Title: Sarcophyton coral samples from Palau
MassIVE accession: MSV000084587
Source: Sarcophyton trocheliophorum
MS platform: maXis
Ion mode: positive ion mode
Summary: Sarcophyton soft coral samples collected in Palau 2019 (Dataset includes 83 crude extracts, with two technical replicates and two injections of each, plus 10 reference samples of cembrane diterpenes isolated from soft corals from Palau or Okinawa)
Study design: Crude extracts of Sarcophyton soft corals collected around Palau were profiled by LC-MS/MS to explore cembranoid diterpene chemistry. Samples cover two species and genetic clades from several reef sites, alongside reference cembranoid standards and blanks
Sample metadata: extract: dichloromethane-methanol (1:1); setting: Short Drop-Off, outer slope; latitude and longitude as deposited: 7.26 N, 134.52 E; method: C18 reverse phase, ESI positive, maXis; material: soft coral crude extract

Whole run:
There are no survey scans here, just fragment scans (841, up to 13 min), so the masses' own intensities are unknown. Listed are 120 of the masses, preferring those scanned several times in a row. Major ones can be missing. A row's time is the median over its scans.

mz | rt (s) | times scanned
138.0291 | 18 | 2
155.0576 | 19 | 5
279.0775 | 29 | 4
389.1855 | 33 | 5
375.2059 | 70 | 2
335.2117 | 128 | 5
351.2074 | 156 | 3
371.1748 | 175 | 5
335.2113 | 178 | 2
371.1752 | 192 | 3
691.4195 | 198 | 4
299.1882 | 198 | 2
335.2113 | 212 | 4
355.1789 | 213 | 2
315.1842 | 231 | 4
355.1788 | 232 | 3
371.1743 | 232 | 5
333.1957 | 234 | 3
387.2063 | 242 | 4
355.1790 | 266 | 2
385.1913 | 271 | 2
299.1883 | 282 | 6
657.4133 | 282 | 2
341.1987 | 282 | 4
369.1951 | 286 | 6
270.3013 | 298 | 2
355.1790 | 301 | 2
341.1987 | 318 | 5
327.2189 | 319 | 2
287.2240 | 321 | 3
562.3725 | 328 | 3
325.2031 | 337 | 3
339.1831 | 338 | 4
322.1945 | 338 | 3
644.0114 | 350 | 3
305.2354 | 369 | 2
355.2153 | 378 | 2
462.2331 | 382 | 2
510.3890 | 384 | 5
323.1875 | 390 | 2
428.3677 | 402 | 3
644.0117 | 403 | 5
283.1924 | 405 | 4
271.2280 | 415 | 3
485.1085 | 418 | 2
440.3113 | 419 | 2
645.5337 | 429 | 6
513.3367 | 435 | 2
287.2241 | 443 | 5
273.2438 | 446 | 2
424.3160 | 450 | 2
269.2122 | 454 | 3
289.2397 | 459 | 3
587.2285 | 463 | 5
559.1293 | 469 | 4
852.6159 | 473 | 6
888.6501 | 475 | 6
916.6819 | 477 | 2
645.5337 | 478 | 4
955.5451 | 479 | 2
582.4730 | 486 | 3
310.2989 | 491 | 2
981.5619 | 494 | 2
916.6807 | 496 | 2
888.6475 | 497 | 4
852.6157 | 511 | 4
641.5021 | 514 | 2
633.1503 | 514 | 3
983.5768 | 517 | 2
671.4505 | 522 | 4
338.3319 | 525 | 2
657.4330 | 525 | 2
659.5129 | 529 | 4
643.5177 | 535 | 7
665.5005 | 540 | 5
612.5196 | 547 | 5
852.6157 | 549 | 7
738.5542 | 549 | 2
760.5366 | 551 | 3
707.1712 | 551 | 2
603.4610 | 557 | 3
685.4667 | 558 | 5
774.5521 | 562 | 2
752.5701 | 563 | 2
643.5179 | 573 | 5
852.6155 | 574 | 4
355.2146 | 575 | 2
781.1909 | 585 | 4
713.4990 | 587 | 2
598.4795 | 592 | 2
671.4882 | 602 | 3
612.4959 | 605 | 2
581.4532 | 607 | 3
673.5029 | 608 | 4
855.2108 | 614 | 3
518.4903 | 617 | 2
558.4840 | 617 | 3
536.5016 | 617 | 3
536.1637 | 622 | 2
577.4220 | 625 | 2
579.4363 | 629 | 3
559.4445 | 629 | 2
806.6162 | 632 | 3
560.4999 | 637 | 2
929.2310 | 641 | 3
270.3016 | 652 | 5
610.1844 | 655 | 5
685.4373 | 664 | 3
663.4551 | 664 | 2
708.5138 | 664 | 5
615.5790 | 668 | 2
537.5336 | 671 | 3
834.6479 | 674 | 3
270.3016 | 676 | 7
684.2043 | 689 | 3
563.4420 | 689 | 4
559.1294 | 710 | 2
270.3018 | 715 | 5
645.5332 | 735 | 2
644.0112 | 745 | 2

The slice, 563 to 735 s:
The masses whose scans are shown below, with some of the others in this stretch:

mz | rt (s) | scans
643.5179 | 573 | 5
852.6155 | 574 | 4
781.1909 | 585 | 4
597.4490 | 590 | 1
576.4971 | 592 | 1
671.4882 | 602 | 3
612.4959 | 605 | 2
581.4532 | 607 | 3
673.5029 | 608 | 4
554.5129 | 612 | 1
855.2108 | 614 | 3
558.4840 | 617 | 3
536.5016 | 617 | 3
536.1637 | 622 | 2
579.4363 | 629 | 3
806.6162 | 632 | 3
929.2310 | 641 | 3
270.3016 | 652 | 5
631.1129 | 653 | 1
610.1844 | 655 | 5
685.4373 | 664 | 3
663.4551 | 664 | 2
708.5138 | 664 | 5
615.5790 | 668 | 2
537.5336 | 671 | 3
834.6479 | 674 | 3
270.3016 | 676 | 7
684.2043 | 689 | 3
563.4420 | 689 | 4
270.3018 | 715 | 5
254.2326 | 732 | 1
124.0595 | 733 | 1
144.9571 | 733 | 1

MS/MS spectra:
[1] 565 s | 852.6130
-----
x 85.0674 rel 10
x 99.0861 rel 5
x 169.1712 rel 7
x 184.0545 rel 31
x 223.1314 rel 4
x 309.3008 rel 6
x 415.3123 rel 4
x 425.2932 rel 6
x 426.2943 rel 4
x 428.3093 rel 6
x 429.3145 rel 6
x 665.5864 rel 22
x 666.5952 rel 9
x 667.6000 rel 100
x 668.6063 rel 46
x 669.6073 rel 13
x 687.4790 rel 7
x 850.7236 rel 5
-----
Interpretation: Best ion formula, uncertain: C48H87NO9P+.
Peak formulas, by exact mass: 429.3145: C31H41O+ | 666.5952: C41H81NO3P+ (C7H6O6 lost) | 667.6000: C45H79O3+ (C3H8NO6P lost)

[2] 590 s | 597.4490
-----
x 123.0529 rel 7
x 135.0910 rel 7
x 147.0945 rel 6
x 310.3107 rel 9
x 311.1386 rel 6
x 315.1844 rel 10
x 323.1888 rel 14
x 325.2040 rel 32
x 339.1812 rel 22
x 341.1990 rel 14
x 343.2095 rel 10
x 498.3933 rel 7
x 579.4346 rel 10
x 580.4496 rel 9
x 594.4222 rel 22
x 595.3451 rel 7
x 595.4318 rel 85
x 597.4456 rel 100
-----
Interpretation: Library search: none. Formula candidates: C33H61N2O7+ 0.78. The first would be C33H60N2O7 as [M+H]+. If C33H61N2O7+: assigned product ions: 579.4346 C33H59N2O6+, 498.3933 C32H52NO3+, 339.1812 C18H27O6+, 315.1844 C22H23N2+, 310.3107 C20H40NO+, 135.0910 C8H11N2+.

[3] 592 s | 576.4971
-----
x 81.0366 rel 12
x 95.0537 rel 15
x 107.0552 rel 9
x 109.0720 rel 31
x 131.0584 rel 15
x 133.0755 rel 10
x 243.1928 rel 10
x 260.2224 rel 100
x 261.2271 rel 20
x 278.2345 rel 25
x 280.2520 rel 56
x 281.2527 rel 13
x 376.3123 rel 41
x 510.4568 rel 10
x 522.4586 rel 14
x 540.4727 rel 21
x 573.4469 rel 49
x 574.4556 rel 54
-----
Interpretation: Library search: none. Formula: undetermined. By mass alone: 133.0755 C8H9N2+.

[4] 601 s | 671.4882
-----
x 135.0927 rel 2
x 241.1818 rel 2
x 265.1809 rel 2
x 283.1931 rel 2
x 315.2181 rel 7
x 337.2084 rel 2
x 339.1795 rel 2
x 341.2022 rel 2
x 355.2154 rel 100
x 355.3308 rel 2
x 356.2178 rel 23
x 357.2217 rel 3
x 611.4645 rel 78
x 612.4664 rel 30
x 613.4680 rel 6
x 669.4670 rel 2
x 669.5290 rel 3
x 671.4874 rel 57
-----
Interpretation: Best ion formula, uncertain: C39H68NaO7+.

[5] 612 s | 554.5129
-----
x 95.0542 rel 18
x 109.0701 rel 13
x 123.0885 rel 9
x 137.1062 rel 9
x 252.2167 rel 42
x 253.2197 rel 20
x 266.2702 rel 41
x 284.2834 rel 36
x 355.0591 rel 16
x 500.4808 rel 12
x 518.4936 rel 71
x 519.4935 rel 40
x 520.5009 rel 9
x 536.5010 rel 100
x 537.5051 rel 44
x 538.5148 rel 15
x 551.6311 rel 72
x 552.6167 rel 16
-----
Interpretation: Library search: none. Formula: undetermined. Precursor loses H2O to 536.5010, 3 H2O to 500.4808.

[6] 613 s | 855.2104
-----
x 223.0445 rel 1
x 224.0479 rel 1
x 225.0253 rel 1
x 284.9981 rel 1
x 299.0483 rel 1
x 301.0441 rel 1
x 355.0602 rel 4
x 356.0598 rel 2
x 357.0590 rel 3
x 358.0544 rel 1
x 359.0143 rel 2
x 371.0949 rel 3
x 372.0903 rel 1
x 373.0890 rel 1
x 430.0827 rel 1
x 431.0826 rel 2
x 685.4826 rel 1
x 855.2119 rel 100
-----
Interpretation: Ion formula C42H40NaO18+; adduct and structure open. A better scan would help confirm this.
Peak formulas, by exact mass: 223.0445: C7H11O8+ | 357.0590: C16H14NaO8+ | 358.0544: C14H14O11+• | 371.0949: C14H20NaO10+ | 373.0890: C17H18NaO8+ | 855.2119: C42H40NaO18+ precursor

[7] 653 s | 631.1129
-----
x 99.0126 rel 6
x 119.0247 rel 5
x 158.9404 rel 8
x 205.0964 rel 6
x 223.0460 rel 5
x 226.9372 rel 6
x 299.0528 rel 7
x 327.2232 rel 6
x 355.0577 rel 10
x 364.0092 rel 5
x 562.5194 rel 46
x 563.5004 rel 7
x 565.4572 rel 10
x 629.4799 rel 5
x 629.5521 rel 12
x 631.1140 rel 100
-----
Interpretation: Reads as inorganic or metal-containing ion. A better scan would help confirm this.

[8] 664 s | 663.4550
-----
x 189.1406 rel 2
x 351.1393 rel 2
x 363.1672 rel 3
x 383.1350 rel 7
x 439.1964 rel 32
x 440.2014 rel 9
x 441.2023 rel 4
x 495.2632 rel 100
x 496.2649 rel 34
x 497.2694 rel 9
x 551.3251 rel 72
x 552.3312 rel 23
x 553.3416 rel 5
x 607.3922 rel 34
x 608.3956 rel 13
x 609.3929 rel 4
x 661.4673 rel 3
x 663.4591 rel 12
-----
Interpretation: Ion formula C42H64O4P+; adduct and structure open. A better scan would help confirm this.

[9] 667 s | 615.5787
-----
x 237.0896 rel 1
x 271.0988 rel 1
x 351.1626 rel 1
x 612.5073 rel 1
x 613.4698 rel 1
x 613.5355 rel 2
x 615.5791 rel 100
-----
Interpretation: Reads as inorganic or metal-containing ion. A better scan would help confirm this.

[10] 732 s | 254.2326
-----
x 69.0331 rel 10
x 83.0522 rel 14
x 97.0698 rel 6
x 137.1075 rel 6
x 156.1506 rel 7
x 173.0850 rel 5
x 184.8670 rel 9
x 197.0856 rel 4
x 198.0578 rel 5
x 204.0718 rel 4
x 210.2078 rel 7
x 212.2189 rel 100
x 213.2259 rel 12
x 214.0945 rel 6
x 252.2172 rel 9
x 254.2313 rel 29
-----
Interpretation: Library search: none. Formula: undetermined. By mass alone: 137.1075 C8H13N2+.

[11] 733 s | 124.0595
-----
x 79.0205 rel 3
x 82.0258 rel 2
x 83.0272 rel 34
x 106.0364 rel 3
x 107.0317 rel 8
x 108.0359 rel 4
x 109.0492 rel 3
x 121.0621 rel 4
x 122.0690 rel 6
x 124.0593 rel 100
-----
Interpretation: Best ion formula, uncertain: C2H7N5Na+. The call may need more than this one scan.

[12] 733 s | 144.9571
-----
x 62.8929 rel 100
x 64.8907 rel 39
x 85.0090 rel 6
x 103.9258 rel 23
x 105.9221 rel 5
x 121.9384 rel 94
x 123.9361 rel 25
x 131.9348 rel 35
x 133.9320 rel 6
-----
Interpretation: Reads as inorganic or metal-containing ion.

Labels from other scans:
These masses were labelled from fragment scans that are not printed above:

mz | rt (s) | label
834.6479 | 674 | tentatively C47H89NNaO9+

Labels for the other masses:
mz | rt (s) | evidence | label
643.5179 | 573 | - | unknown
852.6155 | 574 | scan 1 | tentatively C48H87NO9P+
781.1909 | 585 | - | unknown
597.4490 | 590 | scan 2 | unknown
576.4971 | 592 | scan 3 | unknown
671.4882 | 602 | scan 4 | tentatively C39H68NaO7+
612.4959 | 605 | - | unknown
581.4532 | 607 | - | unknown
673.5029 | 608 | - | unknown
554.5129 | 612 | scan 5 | unknown
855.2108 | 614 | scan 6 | probably C42H40NaO18+
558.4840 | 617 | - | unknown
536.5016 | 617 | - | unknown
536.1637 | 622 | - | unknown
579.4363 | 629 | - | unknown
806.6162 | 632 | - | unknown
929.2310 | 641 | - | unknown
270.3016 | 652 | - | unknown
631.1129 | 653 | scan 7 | probably an inorganic or metal-containing ion
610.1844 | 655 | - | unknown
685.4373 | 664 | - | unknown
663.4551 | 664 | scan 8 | probably C42H64O4P+
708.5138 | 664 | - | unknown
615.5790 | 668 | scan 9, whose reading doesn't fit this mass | unknown
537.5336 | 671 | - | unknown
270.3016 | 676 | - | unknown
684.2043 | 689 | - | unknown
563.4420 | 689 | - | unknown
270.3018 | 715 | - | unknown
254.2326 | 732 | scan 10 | unknown
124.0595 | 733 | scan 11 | tentatively C2H7N5Na+
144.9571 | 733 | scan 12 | probably an inorganic or metal-containing ion